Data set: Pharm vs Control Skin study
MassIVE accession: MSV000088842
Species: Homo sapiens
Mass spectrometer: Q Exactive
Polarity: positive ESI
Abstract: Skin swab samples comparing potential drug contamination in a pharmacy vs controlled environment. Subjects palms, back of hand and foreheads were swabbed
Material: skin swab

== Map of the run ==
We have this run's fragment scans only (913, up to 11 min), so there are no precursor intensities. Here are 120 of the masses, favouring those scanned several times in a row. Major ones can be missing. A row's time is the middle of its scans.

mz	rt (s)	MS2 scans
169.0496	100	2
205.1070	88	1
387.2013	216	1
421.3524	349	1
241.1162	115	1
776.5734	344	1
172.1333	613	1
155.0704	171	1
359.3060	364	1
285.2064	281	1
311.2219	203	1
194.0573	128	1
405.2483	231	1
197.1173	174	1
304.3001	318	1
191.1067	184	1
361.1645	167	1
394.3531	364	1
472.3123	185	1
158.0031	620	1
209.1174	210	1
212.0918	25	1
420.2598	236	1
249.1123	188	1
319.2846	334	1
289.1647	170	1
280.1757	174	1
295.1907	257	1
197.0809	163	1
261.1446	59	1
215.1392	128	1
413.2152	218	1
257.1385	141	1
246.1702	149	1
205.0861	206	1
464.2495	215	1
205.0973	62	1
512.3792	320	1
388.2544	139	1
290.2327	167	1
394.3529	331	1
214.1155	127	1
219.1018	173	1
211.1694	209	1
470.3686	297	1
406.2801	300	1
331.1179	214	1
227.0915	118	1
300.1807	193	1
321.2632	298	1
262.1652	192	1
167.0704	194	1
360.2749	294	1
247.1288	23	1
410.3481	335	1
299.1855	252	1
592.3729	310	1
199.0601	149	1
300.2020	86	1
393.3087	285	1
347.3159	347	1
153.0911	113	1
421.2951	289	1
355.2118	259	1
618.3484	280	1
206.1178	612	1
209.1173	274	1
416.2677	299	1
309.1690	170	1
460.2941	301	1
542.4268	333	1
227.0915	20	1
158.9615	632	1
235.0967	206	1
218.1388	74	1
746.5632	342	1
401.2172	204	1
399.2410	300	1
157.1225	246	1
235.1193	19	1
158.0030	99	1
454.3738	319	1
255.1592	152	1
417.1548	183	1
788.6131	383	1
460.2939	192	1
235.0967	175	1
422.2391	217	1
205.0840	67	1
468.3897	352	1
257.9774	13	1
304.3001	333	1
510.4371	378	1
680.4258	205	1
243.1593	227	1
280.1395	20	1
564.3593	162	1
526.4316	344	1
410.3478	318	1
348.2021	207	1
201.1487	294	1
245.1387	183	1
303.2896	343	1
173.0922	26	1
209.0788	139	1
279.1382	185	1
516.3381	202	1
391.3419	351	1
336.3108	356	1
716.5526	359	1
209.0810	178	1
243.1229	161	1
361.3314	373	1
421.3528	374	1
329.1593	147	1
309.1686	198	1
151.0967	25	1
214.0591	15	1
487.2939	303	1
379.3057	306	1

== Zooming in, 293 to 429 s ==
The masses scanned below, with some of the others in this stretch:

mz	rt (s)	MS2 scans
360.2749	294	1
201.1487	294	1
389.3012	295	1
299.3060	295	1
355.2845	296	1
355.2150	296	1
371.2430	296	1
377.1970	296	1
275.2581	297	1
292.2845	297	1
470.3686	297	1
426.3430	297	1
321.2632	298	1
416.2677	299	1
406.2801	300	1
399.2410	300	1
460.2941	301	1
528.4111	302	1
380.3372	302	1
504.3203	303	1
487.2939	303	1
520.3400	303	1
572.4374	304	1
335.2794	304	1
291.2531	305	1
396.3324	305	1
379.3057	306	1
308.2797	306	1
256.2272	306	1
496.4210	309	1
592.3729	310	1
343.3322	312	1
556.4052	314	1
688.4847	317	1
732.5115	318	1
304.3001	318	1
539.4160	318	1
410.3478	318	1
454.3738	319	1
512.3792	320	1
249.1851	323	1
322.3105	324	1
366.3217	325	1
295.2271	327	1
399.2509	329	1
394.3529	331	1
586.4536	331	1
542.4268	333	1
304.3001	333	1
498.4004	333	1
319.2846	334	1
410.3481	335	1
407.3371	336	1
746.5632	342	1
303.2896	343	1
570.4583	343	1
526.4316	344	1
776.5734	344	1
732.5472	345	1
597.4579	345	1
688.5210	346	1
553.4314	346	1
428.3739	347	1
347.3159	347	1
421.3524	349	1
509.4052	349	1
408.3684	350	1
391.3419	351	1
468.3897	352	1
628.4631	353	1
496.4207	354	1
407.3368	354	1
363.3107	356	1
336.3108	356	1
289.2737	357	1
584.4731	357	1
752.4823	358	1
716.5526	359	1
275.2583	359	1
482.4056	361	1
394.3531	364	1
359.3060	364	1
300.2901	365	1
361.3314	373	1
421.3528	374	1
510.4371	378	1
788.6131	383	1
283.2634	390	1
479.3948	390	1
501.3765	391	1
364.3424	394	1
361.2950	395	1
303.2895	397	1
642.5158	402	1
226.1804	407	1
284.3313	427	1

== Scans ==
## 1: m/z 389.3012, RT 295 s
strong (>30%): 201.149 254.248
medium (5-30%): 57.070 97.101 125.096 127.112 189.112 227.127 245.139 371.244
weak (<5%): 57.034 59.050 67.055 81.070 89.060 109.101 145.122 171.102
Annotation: Ion formula probably C20H41N2O5+. Another ion of the same compound would help confirm this.
Fragment ions: 254.248: C16H32NO+; 245.139: C12H21O5+; 201.149: C11H21O3+; 189.112: C9H17O4+; 127.112: C8H15O+; 125.096: C8H13O+; 97.101: C7H13+; 67.055: C5H7+; 57.070: C4H9+

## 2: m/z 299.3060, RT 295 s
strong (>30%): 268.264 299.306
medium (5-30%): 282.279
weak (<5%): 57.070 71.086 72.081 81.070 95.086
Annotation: [M+H]+ of C18H38N2O; a weak lead is N-[3-(methylamino)propyl]tetradecanamide, CCCCCCCCCCCCCC(=O)NCCCNC or something close to it.
Fragment ions: 299.306: precursor; 282.279: C18H36NO+ loss of NH3; 268.264: C17H34NO+ loss of CH5N

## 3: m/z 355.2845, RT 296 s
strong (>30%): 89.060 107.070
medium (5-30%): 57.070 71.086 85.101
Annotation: Ion formula probably C21H39O4+. Another ion of the same compound would help confirm this.
Fragment ions: 107.070: C4H11O3+; 85.101: C6H13+; 71.086: C5H11+; 57.070: C4H9+

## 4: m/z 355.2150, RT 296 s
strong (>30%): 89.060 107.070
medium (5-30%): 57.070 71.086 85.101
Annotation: [M+H]+ of C16H34O6S; probably 2-(2-dodecoxyethoxy)ethyl hydrogen sulfate, CCCCCCCCCCCCOCCOCCOS(=O)(=O)O or a near isomer. Likely class: Organic sulfuric acids and derivatives.
Fragment ions: 107.070: C4H11O3+; 89.060: C4H9O2+; 85.101: C6H13+; 71.086: C5H11+; 57.070: C4H9+

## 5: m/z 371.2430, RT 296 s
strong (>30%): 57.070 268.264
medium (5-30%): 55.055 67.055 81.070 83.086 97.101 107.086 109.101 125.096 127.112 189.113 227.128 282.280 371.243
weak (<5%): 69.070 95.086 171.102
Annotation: Ion formula probably C20H35O6+.

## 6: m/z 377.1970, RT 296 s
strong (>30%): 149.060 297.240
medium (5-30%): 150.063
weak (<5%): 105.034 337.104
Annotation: Comes out with scan 4, and the two masses fit one molecule, C16H34O6S, as [M+H]+ there and [M+Na]+ here. So this ion is probably C16H34NaO6S+.
Fragment ions: 297.240: C16H34NaO3+ loss of SO3; 149.060: C9H9O2+; 105.034: C7H5O+
Candidates for C16H34O6S [M+Na]+, with the chance of each: 39% 2-(2-dodecoxyethoxy)ethyl hydrogen sulfate, CCCCCCCCCCCCOCCOCCOS(=O)(=O)O; 61% something else

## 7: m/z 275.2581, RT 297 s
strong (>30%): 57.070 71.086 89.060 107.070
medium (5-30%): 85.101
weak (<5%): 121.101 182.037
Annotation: [M+H]+ of C16H34O3; a weak lead is 2-(2-dodecoxyethoxy)ethanol, CCCCCCCCCCCCOCCOCCO or something close to it. Likely class: Organooxygen compounds.
Fragment ions: 107.070: C4H11O3+; 85.101: C6H13+; 71.086: C5H11+; 57.070: C4H9+
Candidates for C16H34O3 [M+H]+, with the chance of each: 45% 2-(2-dodecoxyethoxy)ethanol, CCCCCCCCCCCCOCCOCCO; 55% something else

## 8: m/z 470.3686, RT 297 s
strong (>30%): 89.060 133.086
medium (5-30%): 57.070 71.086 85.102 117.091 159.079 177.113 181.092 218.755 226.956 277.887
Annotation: [M+NH4]+ of C23H48O8; a weak lead is CCCCCCCCCOCCOCCOCCOCCOCCOCCOCCO or something close to it. Likely class: Organooxygen compounds.
Fragment ions: 177.113: C8H17O4+; 133.086: C6H13O3+; 117.091: C6H13O2+; 89.060: C4H9O2+; 85.102: C6H13+; 71.086: C5H11+; 57.070: C4H9+
Candidates for C23H48O8 [M+NH4]+, with the chance of each: 41% CCCCCCCCCOCCOCCOCCOCCOCCOCCOCCO; 3% CCC(C)CCCCCOCCOCCOCCOCCOCCOCCOCCO (in silico); 3% CC(C)CCCCCCOCCOCCOCCOCCOCCOCCOCCO (in silico); 53% something else

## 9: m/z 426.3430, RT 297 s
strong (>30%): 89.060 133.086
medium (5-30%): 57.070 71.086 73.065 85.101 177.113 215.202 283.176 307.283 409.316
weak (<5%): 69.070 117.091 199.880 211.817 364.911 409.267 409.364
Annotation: [M+NH4]+ of C21H44O7; a weak lead is CCCCCCCCCOCCOCCOCCOCCOCCOCCO or something close to it. Likely class: Organooxygen compounds.
Fragment ions: 409.316: C21H45O7+ loss of NH3; 283.176: C12H27O7+; 215.202: C13H27O2+; 177.113: C8H17O4+; 133.086: C6H13O3+; 117.091: C6H13O2+; 89.060: C4H9O2+; 85.101: C6H13+; 73.065: C4H9O+; 71.086: C5H11+; 69.070: C5H9+; 57.070: C4H9+
Candidates for C21H44O7 [M+NH4]+, with the chance of each: 37% CCCCCCCCCOCCOCCOCCOCCOCCOCCO; 4% CC(C)CCCCCCOCCOCCOCCOCCOCCOCCO (in silico); 59% something else

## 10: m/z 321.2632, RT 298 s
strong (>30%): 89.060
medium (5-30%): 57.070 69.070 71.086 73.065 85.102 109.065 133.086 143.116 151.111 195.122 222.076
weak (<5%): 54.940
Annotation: Ion C17H37O5+, likely [M+H]+ of C17H36O5; structure open. Likely class: Organooxygen compounds.
Fragment ions: 195.122: C8H19O5+; 151.111: C10H15O+; 109.065: C7H9O+; 85.102: C6H13+; 73.065: C4H9O+; 71.086: C5H11+; 69.070: C5H9+; 57.070: C4H9+

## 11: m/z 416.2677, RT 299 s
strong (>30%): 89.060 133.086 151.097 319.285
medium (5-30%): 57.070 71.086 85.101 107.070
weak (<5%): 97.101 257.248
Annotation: [M+NH4]+ of C18H38O7S; a weak lead is 2-[2-(2-dodecoxyethoxy)ethoxy]ethyl hydrogen sulfate, CCCCCCCCCCCCOCCOCCOCCOS(=O)(=O)O or something close to it. Likely class: Organic sulfuric acids and derivatives.
Fragment ions: 319.285: C18H39O4+ loss of H3NO3S; 151.097: C6H15O4+; 133.086: C6H13O3+; 107.070: C4H11O3+; 89.060: C4H9O2+; 85.101: C6H13+; 71.086: C5H11+; 57.070: C4H9+

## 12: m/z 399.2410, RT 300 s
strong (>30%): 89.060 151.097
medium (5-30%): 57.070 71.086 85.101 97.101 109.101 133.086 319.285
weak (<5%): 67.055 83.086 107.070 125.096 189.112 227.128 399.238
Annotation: Appears at about the same time as scan 11, and the two masses fit one molecule, C18H38O7S, as [M+NH4]+ there and [M+H]+ here. [M+H]+ of C18H38O7S; a weak lead is 2-[2-(2-dodecoxyethoxy)ethoxy]ethyl hydrogen sulfate, CCCCCCCCCCCCOCCOCCOCCOS(=O)(=O)O or something close to it. Likely class: Organic sulfuric acids and derivatives.
Fragment ions: 399.238: precursor; 319.285: C18H39O4+ loss of SO3; 151.097: C6H15O4+; 133.086: C6H13O3+; 125.096: C8H13O+; 109.101: C8H13+; 97.101: C7H13+; 89.060: C4H9O2+; 85.101: C6H13+; 71.086: C5H11+; 57.070: C4H9+

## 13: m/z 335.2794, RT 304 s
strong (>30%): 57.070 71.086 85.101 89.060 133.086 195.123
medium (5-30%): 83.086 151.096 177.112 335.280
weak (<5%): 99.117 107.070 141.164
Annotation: Ion formula C18H39O5+; adduct and structure open. Likely class: Organooxygen compounds.
Fragment ions: 335.280: precursor; 195.123: C8H19O5+; 151.096: C6H15O4+; 107.070: C4H11O3+; 85.101: C6H13+; 83.086: C6H11+; 71.086: C5H11+; 57.070: C4H9+

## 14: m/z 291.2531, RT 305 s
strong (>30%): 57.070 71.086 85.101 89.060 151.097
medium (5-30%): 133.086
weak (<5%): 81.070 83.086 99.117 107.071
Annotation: Ion formula C16H35O4+; adduct and structure open. Likely class: Organooxygen compounds.
Fragment ions: 151.097: C6H15O4+; 85.101: C6H13+; 83.086: C6H11+; 71.086: C5H11+; 57.070: C4H9+

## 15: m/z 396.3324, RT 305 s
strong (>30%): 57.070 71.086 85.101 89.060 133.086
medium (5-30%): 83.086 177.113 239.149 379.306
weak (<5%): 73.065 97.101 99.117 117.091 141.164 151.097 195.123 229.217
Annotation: [M+NH4]+ of C20H42O6; a weak lead is 2-[2-[2-[2-(2-decoxyethoxy)ethoxy]ethoxy]ethoxy]ethanol, CCCCCCCCCCOCCOCCOCCOCCOCCO or something close to it. Likely class: Organooxygen compounds.
Fragment ions: 379.306: C20H43O6+ loss of NH3; 239.149: C10H23O6+; 177.113: C8H17O4+; 151.097: C6H15O4+; 133.086: C6H13O3+; 99.117: C7H15+; 89.060: C4H9O2+; 85.101: C6H13+; 83.086: C6H11+; 71.086: C5H11+; 57.070: C4H9+

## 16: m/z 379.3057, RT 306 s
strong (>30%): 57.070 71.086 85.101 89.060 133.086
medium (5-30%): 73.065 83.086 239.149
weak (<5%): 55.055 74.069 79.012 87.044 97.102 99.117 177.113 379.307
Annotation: Comes out with scan 15, and together they fit one molecule, C20H42O6, as [M+NH4]+ there and [M+H]+ here. So this ion is probably C20H43O6+.
Fragment ions: 379.307: precursor; 239.149: C10H23O6+; 177.113: C8H17O4+; 133.086: C6H13O3+; 89.060: C4H9O2+; 85.101: C6H13+; 83.086: C6H11+; 73.065: C4H9O+; 71.086: C5H11+; 57.070: C4H9+

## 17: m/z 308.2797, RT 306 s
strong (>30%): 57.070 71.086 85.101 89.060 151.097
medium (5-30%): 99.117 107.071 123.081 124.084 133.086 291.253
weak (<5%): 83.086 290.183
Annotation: Ion C16H38NO4+, likely [M+NH4]+ of C16H34O4; structure open. Likely class: Organooxygen compounds.
Fragment ions: 291.253: C16H35O4+ loss of NH3; 151.097: C6H15O4+; 123.081: C8H11O+; 107.071: C4H11O3+; 99.117: C7H15+; 85.101: C6H13+; 71.086: C5H11+; 57.070: C4H9+
Candidates for C16H34O4 [M+NH4]+, with the chance of each: 49% 2-[2-(2-decoxyethoxy)ethoxy]ethanol, CCCCCCCCCCOCCOCCOCCO; 14% 2-[2-[2-(8-methylnonoxy)ethoxy]ethoxy]ethanol, CC(C)CCCCCCCOCCOCCOCCO; 6% 2-[2-[2-(3-methylnonoxy)ethoxy]ethoxy]ethanol, CCCCCCC(C)CCOCCOCCOCCO; 4% 2-[2-[2-(7-methylnonoxy)ethoxy]ethoxy]ethanol, CCC(C)CCCCCCOCCOCCOCCO; 27% something else

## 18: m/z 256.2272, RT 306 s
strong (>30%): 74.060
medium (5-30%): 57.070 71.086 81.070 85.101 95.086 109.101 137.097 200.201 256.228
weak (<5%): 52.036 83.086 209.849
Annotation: Ion C15H30NO2+, likely [M+H]+ of C15H29NO2; structure open.
Fragment ions: 256.228: precursor; 200.201: C12H26NO+ loss of C3H4O; 137.097: C9H13O+; 109.101: C8H13+; 95.086: C7H11+; 85.101: C6H13+; 83.086: C6H11+; 81.070: C6H9+; 74.060: C3H8NO+; 71.086: C5H11+; 57.070: C4H9+

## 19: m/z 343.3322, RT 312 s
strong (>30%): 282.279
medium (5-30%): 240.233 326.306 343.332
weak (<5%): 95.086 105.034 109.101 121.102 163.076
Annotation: Ion C20H43N2O2+, likely [M+H]+ of C20H42N2O2; structure open.
Fragment ions: 343.332: precursor; 326.306: C20H40NO2+ loss of NH3; 282.279: C18H36NO+ loss of C2H7NO; 240.233: C15H30NO+
Candidates for C20H42N2O2 [M+H]+, with the chance of each: 16% N-[2-(2-hydroxyethylamino)ethyl]hexadecanamide, CCCCCCCCCCCCCCCC(=O)NCCNCCO; 6% CCCCCCCCCCCCCCCC(=O)N(CCN)CCO (in silico); 78% something else

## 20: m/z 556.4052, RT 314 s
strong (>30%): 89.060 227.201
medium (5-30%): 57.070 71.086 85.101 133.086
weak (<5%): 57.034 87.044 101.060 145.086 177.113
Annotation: Ion C27H58NO10+, likely [M+NH4]+ of C27H54O10; structure open. Likely class: Glycerolipids.
Fragment ions: 227.201: C14H27O2+; 133.086: C6H13O3+; 89.060: C4H9O2+; 85.101: C6H13+; 71.086: C5H11+; 57.070: C4H9+
Candidates for C27H54O10 [M+NH4]+, with the chance of each: 9% CCCCCCCCCCCC(=O)OCCOCC(O)COCCOCCOCCOCCOCCO (in silico); 7% CCCCCCCCCCCC(=O)OCCOCCOCC(O)COCCOCCOCCOCCO (in silico); 84% something else

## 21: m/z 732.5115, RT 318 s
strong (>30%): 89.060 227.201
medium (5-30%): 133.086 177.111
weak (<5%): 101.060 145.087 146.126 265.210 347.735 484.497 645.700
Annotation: Ion C35H74NO14+, likely [M+NH4]+ of C35H70O14; structure open.
Fragment ions: 227.201: C14H27O2+; 145.087: C7H13O3+; 133.086: C6H13O3+; 89.060: C4H9O2+
Candidates for C35H70O14 [M+NH4]+, with the chance of each: 6% CCCCCCCCCCCC(=O)OCCOCCOCCOCCOCCOCCOCCOCCOCCOCCOCC(O)CO (in silico); 5% CCCCCCCCCCCC(=O)OCCOCCOCCOCCOCCOCCOCC(O)COCCOCCOCCOCCO (in silico); 4% CCCCCCCCCCCC(=O)OCCOCC(O)COCCOCCOCCOCCOCCOCCOCCOCCOCCO (in silico); 85% something else

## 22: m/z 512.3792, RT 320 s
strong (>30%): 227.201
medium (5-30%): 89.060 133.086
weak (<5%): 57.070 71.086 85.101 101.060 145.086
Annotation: Ion C25H54NO9+, likely [M+NH4]+ of C25H50O9; structure open.
Fragment ions: 227.201: C14H27O2+; 133.086: C6H13O3+; 89.060: C4H9O2+; 71.086: C5H11+; 57.070: C4H9+

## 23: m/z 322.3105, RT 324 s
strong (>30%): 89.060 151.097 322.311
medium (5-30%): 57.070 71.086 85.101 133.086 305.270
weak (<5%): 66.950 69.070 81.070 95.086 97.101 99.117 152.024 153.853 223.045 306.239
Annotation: Ion formula probably C21H40NO+. Another ion of the same compound would help confirm this.

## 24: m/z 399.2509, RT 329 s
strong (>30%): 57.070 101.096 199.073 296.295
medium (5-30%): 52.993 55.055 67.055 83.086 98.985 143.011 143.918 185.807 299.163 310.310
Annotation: Likely Tri(butoxyethyl)phosphate, CCCCOCCOP(=O)(OCCOCCCC)OCCOCCCC (C18H39O7P, [M+H]+). Likely class: Organic phosphoric acids and derivatives.
Fragment ions: 299.163: C12H28O6P+ (*OP(=O)(OCCOCCCC)OCCOCCCC); 199.073: C6H16O5P+; 143.011: C2H8O5P+; 101.096: C6H13O+ (*CCOCCCC); 98.985: H4O4P+; 83.086: C6H11+; 67.055: C5H7+; 57.070: C4H9+ (*CCCC); 55.055: C4H7+
Candidates for C18H39O7P [M+H]+, with the chance of each: 80% Tri(butoxyethyl)phosphate, CCCCOCCOP(=O)(OCCOCCCC)OCCOCCCC; 5% tris[2-(2-methylpropoxy)ethyl] phosphate, CC(C)COCCOP(=O)(OCCOCC(C)C)OCCOCC(C)C; 15% something else

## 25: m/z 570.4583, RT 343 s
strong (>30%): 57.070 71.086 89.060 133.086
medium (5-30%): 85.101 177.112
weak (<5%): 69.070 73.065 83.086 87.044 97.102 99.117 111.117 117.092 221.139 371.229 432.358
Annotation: [M+NH4]+ of C29H60O9; a weak lead is CCCCCCCCCCCCCOCCOCCOCCOCCOCCOCCOCCOCCO or something close to it. Likely class: Organooxygen compounds.
Fragment ions: 177.112: C8H17O4+; 133.086: C6H13O3+; 89.060: C4H9O2+; 87.044: C4H7O2+; 85.101: C6H13+; 73.065: C4H9O+; 71.086: C5H11+; 69.070: C5H9+; 57.070: C4H9+
Candidates for C29H60O9 [M+NH4]+, with the chance of each: 41% CCCCCCCCCCCCCOCCOCCOCCOCCOCCOCCOCCOCCO; 10% CC(C)CCCCCCCCCCOCCOCCOCCOCCOCCOCCOCCOCCO; 49% something else

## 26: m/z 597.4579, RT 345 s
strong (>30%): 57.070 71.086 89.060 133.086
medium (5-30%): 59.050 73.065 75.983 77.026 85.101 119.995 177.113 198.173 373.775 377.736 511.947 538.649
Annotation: Ion C31H65O10+, likely [M+H]+ of C31H64O10; structure open. Likely class: Organooxygen compounds.
Fragment ions: 177.113: C8H17O4+; 133.086: C6H13O3+; 89.060: C4H9O2+; 85.101: C6H13+; 73.065: C4H9O+; 71.086: C5H11+; 59.050: C3H7O+; 57.070: C4H9+
Candidates for C31H64O10 [M+H]+, with the chance of each: 29% CCCCCCCCCCCCCOCCOCCOCCOCCOCCOCCOCCOCCOCCO; 6% CC(C)CCCCCCCCCCOCCOCCOCCOCCOCCOCCOCCOCCOCCO; 3% CCCCCCCCCCC(C)COCCOCCOCCOCCOCCOCCOCCOCCOCCO; 62% something else

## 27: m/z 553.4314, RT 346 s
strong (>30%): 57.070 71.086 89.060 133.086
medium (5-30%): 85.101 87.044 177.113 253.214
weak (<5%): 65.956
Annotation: Elutes with scan 25, and together they fit one molecule, C29H60O9, as [M+NH4]+ there and [M+H]+ here. The ion is then C29H61O9+.
Fragment ions: 177.113: C8H17O4+; 133.086: C6H13O3+; 89.060: C4H9O2+; 87.044: C4H7O2+; 85.101: C6H13+; 71.086: C5H11+; 57.070: C4H9+

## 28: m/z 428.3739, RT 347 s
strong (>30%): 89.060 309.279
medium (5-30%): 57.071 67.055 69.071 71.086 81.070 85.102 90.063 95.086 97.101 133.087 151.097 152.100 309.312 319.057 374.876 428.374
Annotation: Ion formula probably C25H50NO4+. This scan alone may not settle the call.
Fragment ions: 428.374: precursor; 309.279: C20H37O2+; 151.097: C6H15O4+; 97.101: C7H13+; 95.086: C7H11+; 85.102: C6H13+; 81.070: C6H9+; 71.086: C5H11+; 69.071: C5H9+; 67.055: C5H7+; 57.071: C4H9+
Candidates, with the chance of each: 25% CCCCCCCCC=CCCCCCCCC(=O)OCC[N+](C)(CCO)CCO as [M]+; 8% CCCCCCCCC=CCCCCCCCC(=O)OCC[N+](C)(C)CC(O)CO as [M]+; 3% 2-(2-methylbutanoyloxy)ethyl (E)-octadec-9-enoate, CCCCCCCCC=CCCCCCCCC(=O)OCCOC(=O)C(C)CC as [M+NH4]+; 64% something else

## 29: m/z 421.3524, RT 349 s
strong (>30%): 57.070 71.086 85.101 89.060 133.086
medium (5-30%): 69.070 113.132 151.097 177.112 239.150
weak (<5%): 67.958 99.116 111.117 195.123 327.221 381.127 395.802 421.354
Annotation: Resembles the [M+H]+ spectrum of Laureth-5 (CCCCCCCCCCCCOCCOCCOCCOCCOCCO, m/z 407.3367); the precursor differs by +CH2. That gives C23H48O6 ([M+H]+). Reads as one more CH2 (methylated form or homolog). The scaffold is a hypothesis.
Fragment ions: 421.354: precursor; 239.150: C10H23O6+; 195.123: C8H19O5+; 151.097: C6H15O4+; 113.132: C8H17+; 111.117: C8H15+; 99.116: C7H15+; 85.101: C6H13+; 71.086: C5H11+; 69.070: C5H9+; 57.070: C4H9+

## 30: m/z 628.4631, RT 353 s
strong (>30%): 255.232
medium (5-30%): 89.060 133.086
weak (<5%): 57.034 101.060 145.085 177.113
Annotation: Ion C31H66NO11+, likely [M+NH4]+ of C31H62O11; structure open.
Fragment ions: 255.232: C16H31O2+; 133.086: C6H13O3+; 101.060: C5H9O2+; 89.060: C4H9O2+
Candidates for C31H62O11 [M+NH4]+, with the chance of each: 7% CCCCCCCCCCCCCC(=O)OCCOCCOCCOCC(O)COCCOCCOCCOCCO (in silico); 6% CCCCCCCCCCCCCC(=O)OCCOCCOCCOCCOCC(O)COCCOCCOCCO (in silico); 87% something else

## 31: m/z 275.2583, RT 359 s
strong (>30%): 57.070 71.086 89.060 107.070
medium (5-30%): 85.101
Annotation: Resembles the [M+H]+ spectrum of Triethylene Glycol Monododecyl Ether (CCCCCCCCCCCCOCCOCCOCCO, m/z 319.2843); the precursor differs by -C2H4O. Likely C16H34O3, observed as [M+H]+.
Fragment ions: 107.070: C4H11O3+; 85.101: C6H13+; 71.086: C5H11+; 57.070: C4H9+

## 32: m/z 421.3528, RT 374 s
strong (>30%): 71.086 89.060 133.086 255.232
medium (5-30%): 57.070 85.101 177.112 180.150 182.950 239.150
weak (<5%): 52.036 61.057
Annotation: [M+H]+ of C23H48O6; a weak lead is 2-[2-[2-[2-(2-tridecoxyethoxy)ethoxy]ethoxy]ethoxy]ethanol, CCCCCCCCCCCCCOCCOCCOCCOCCOCCO or something close to it. Likely class: Organooxygen compounds.
Fragment ions: 239.150: C10H23O6+; 85.101: C6H13+; 71.086: C5H11+; 57.070: C4H9+
Candidates for C23H48O6 [M+H]+, with the chance of each: 38% 2-[2-[2-[2-(2-tridecoxyethoxy)ethoxy]ethoxy]ethoxy]ethanol, CCCCCCCCCCCCCOCCOCCOCCOCCOCCO; 62% something else

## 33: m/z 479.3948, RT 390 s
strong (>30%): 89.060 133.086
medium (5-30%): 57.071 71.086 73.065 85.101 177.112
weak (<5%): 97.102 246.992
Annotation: [M+H]+ of C26H54O7; a weak lead is 3,6,9,12,15,18-Hexaoxadotriacontan-1-ol, CCCCCCCCCCCCCCOCCOCCOCCOCCOCCOCCO or something close to it. Likely class: Organooxygen compounds.
Fragment ions: 97.102: C7H13+; 85.101: C6H13+; 73.065: C4H9O+; 71.086: C5H11+; 57.071: C4H9+

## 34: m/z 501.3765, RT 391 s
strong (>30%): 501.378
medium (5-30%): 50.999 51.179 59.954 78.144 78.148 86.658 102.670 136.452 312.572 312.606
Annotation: Elutes with scan 33, and together they fit one molecule, C26H54O7, as [M+H]+ there and [M+Na]+ here. That would make the ion C26H54NaO7+.

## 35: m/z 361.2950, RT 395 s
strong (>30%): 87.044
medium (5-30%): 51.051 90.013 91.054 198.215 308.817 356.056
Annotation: Ion formula probably C20H41O5+.
Fragment ions: 91.054: C7H7+; 87.044: C4H7O2+

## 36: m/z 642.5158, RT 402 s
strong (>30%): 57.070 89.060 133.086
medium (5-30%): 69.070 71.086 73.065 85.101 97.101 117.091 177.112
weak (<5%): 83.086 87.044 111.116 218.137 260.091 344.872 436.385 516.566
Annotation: Ion C33H72NO10+, likely [M+NH4]+ of C33H68O10; structure open. Likely class: Organooxygen compounds.
Fragment ions: 177.112: C8H17O4+; 133.086: C6H13O3+; 117.091: C6H13O2+; 111.116: C8H15+; 97.101: C7H13+; 89.060: C4H9O2+; 85.101: C6H13+; 83.086: C6H11+; 73.065: C4H9O+; 71.086: C5H11+; 69.070: C5H9+; 57.070: C4H9+

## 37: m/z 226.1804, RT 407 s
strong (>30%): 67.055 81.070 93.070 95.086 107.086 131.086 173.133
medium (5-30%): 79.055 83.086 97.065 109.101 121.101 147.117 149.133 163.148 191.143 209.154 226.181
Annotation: Ion formula C13H24NO2+; adduct and structure open.
Fragment ions: 226.181: precursor; 209.154: C13H21O2+ loss of NH3; 191.143: C13H19O+ loss of H2O + NH3; 173.133: C13H17+ loss of 2 H2O + NH3; 163.148: C12H19+ loss of CH5NO2; 149.133: C11H17+ loss of C2H7NO2; 147.117: C11H15+; 131.086: C10H11+; 121.101: C9H13+; 109.101: C8H13+; 107.086: C8H11+; 97.065: C6H9O+; 95.086: C7H11+; 93.070: C7H9+; 83.086: C6H11+; 81.070: C6H9+; 79.055: C6H7+; 67.055: C5H7+

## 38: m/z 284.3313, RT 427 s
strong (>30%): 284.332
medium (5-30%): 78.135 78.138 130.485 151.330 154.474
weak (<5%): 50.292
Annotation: Ion formula probably C19H42N+. This scan alone may not settle the call.

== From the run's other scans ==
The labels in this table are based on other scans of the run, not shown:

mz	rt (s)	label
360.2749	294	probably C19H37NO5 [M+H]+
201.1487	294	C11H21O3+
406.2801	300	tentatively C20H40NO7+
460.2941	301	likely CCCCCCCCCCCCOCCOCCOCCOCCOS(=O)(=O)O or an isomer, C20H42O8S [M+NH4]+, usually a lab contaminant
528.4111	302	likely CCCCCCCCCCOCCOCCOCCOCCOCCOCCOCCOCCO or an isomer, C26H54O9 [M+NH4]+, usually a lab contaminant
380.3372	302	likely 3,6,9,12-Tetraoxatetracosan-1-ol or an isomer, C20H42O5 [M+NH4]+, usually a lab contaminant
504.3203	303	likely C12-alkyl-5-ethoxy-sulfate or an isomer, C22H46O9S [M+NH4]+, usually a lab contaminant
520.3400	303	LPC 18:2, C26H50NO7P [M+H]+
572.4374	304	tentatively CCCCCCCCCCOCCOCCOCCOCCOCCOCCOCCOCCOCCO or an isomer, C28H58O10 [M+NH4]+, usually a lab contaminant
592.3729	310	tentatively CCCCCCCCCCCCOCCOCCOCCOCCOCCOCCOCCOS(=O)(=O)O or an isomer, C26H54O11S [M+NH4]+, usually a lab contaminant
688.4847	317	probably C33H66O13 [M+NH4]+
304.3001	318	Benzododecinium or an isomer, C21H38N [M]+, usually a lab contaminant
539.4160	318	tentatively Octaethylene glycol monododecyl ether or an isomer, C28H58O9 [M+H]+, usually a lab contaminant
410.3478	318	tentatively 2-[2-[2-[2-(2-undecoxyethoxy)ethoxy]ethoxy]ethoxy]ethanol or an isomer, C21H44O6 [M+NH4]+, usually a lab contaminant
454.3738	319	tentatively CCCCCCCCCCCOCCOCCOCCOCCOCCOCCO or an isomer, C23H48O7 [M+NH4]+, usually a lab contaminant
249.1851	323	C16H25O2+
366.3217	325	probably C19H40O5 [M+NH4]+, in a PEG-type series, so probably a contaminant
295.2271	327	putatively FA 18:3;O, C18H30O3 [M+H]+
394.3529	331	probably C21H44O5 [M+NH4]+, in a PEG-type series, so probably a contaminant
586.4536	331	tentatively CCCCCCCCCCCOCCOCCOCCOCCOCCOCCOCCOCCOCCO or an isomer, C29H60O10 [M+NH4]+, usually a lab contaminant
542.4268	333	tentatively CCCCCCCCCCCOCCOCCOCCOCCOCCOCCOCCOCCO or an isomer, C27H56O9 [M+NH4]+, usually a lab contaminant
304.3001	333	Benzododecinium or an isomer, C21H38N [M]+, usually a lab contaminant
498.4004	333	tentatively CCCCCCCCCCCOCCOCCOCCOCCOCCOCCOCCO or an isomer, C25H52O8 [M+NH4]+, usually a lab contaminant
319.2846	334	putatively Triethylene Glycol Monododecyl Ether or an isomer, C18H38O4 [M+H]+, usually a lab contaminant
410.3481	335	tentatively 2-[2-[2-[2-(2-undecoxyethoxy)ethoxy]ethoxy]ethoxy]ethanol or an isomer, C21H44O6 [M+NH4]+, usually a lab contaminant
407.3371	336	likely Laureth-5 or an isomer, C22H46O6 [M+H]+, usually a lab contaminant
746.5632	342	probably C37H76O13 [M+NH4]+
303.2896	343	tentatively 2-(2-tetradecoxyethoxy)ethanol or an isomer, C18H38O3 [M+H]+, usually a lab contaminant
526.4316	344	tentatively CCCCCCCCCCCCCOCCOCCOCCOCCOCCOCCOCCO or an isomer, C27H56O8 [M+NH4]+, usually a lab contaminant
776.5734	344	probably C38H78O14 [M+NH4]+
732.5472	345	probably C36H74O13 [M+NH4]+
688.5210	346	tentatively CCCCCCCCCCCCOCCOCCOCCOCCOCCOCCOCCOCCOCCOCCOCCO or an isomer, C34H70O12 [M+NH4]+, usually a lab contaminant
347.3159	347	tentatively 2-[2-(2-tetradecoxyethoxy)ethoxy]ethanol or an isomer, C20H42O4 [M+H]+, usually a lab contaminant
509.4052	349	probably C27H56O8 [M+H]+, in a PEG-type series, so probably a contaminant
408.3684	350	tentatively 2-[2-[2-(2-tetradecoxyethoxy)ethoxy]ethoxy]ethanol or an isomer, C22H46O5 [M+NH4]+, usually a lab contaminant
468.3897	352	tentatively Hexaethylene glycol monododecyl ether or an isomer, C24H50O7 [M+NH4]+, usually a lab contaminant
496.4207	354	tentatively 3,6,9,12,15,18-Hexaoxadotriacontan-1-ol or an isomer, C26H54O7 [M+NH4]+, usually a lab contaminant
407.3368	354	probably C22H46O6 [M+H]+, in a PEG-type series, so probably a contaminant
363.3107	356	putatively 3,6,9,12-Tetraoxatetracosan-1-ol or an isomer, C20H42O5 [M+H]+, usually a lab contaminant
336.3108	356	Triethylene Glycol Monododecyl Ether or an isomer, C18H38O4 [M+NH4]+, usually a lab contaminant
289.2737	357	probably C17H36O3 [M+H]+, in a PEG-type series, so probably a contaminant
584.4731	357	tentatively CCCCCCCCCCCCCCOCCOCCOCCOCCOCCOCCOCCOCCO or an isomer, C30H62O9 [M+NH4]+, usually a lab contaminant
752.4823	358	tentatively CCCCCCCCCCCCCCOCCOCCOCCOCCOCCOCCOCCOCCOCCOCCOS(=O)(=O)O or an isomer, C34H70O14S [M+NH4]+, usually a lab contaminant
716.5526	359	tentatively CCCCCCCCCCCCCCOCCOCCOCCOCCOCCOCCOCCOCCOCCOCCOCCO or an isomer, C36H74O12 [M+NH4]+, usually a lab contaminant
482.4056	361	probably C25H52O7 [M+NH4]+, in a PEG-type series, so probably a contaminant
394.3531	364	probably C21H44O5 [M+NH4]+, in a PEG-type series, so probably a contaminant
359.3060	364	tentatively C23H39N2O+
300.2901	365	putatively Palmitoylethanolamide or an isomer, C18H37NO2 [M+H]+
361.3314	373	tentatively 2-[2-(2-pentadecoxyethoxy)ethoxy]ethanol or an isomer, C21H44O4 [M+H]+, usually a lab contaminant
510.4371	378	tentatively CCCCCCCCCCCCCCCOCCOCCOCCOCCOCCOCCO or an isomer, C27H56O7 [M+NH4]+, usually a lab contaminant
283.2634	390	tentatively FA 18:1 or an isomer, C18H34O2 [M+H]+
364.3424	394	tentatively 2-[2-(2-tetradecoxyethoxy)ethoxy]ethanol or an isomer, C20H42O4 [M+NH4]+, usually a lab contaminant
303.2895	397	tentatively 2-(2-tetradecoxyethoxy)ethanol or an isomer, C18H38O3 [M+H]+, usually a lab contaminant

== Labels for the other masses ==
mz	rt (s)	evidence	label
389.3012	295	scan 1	tentatively C20H41N2O5+
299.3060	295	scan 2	tentatively N-[3-(methylamino)propyl]tetradecanamide or an isomer, C18H38N2O [M+H]+, usually a lab contaminant
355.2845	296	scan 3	tentatively C21H39O4+
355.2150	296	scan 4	likely 2-(2-dodecoxyethoxy)ethyl hydrogen sulfate or an isomer, C16H34O6S [M+H]+, usually a lab contaminant
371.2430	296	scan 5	tentatively C20H35O6+
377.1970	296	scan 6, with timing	probably [M+Na]+ of the molecule that gives 355.2150 (likely 2-(2-dodecoxyethoxy)ethyl hydrogen sulfate or an isomer), usually a lab contaminant
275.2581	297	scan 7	tentatively 2-(2-dodecoxyethoxy)ethanol or an isomer, C16H34O3 [M+H]+, usually a lab contaminant
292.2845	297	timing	probably [M+NH4]+ of the molecule that gives 275.2581 (tentatively 2-(2-dodecoxyethoxy)ethanol or an isomer), usually a lab contaminant
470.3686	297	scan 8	tentatively CCCCCCCCCOCCOCCOCCOCCOCCOCCOCCO or an isomer, C23H48O8 [M+NH4]+, usually a lab contaminant
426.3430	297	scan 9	tentatively CCCCCCCCCOCCOCCOCCOCCOCCOCCO or an isomer, C21H44O7 [M+NH4]+, usually a lab contaminant
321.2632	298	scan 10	probably C17H36O5 [M+H]+
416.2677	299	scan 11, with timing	probably [M+NH4]+ of the molecule that gives 399.2410 (C18H38O7S), usually a lab contaminant
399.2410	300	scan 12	tentatively 2-[2-(2-dodecoxyethoxy)ethoxy]ethyl hydrogen sulfate or an isomer, C18H38O7S [M+H]+, usually a lab contaminant
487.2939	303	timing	probably [M+H]+ of the molecule that gives 504.3203 (likely C12-alkyl-5-ethoxy-sulfate or an isomer), usually a lab contaminant
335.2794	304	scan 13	C18H39O5+
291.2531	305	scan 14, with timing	probably [M+H]+ of the molecule that gives 308.2797 (C16H34O4), in a PEG-type series, so probably a contaminant
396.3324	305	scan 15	tentatively 2-[2-[2-[2-(2-decoxyethoxy)ethoxy]ethoxy]ethoxy]ethanol or an isomer, C20H42O6 [M+NH4]+, usually a lab contaminant
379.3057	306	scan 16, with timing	probably [M+H]+ of the molecule that gives 396.3324 (C20H42O6), usually a lab contaminant
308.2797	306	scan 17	probably C16H34O4 [M+NH4]+, in a PEG-type series, so probably a contaminant
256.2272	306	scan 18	probably C15H29NO2 [M+H]+
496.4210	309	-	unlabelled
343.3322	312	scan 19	probably C20H42N2O2 [M+H]+
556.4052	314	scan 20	probably C27H54O10 [M+NH4]+
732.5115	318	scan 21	probably C35H70O14 [M+NH4]+
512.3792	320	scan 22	probably C25H50O9 [M+NH4]+
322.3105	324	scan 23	tentatively C21H40NO+
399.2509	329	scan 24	likely Tri(butoxyethyl)phosphate, C18H39O7P [M+H]+, usually a lab contaminant
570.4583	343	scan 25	tentatively CCCCCCCCCCCCCOCCOCCOCCOCCOCCOCCOCCOCCO or an isomer, C29H60O9 [M+NH4]+, usually a lab contaminant
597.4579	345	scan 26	probably C31H64O10 [M+H]+, in a PEG-type series, so probably a contaminant
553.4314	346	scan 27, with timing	probably [M+H]+ of the molecule that gives 570.4583 (tentatively CCCCCCCCCCCCCOCCOCCOCCOCCOCCOCCOCCOCCO or an isomer), usually a lab contaminant
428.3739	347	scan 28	tentatively C25H50NO4+
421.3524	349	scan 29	probably C23H48O6 [M+H]+, in a PEG-type series, so probably a contaminant
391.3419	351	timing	probably [M+H]+ of the molecule that gives 408.3684 (C22H46O5), usually a lab contaminant
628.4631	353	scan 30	probably C31H62O11 [M+NH4]+
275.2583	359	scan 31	probably C16H34O3 [M+H]+, in a PEG-type series, so probably a contaminant
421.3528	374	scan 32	tentatively 2-[2-[2-[2-(2-tridecoxyethoxy)ethoxy]ethoxy]ethoxy]ethanol or an isomer, C23H48O6 [M+H]+, usually a lab contaminant
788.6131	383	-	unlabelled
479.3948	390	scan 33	tentatively 3,6,9,12,15,18-Hexaoxadotriacontan-1-ol or an isomer, C26H54O7 [M+H]+, usually a lab contaminant
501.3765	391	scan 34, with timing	probably [M+Na]+ of the molecule that gives 479.3948 (tentatively 3,6,9,12,15,18-Hexaoxadotriacontan-1-ol or an isomer), usually a lab contaminant
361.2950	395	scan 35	tentatively C20H41O5+
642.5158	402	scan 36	probably C33H68O10 [M+NH4]+
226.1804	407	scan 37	C13H24NO2+
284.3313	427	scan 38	tentatively C19H42N+

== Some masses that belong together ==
- At 296 s, 2 masses probably come from one molecule, likely 2-(2-dodecoxyethoxy)ethyl hydrogen sulfate or an isomer (C16H34O6S), usually a lab contaminant: 355.2150 [M+H]+ and 377.1970 [M+Na]+.
- At 297 s, 2 masses probably come from one molecule, tentatively 2-(2-dodecoxyethoxy)ethanol or an isomer (C16H34O3), usually a lab contaminant: 275.2581 [M+H]+ and 292.2845 [M+NH4]+.
- At 300 s, 2 masses probably come from one molecule, tentatively 2-[2-(2-dodecoxyethoxy)ethoxy]ethyl hydrogen sulfate or an isomer (C18H38O7S), usually a lab contaminant: 399.2410 [M+H]+ and 416.2677 [M+NH4]+.
- At 303 s, 2 masses probably come from one molecule, likely C12-alkyl-5-ethoxy-sulfate or an isomer (C22H46O9S), usually a lab contaminant: 504.3203 [M+NH4]+ and 487.2939 [M+H]+.
- At 305 s, 2 masses probably come from one molecule, tentatively 2-[2-[2-[2-(2-decoxyethoxy)ethoxy]ethoxy]ethoxy]ethanol or an isomer (C20H42O6), usually a lab contaminant: 396.3324 [M+NH4]+ and 379.3057 [M+H]+.
- At 306 s, 2 masses probably come from one molecule, C16H34O4, in a PEG-type series, so probably a contaminant: 308.2797 [M+NH4]+ and 291.2531 [M+H]+.
- At 343 s, 2 masses probably come from one molecule, tentatively CCCCCCCCCCCCCOCCOCCOCCOCCOCCOCCOCCOCCO or an isomer (C29H60O9), usually a lab contaminant: 570.4583 [M+NH4]+ and 553.4314 [M+H]+.
- At 350 s, 2 masses probably come from one molecule, tentatively 2-[2-[2-(2-tetradecoxyethoxy)ethoxy]ethoxy]ethanol or an isomer (C22H46O5), usually a lab contaminant: 408.3684 [M+NH4]+ and 391.3419 [M+H]+.
- At 390 s, 2 masses probably come from one molecule, tentatively 3,6,9,12,15,18-Hexaoxadotriacontan-1-ol or an isomer (C26H54O7), usually a lab contaminant: 479.3948 [M+H]+ and 501.3765 [M+Na]+.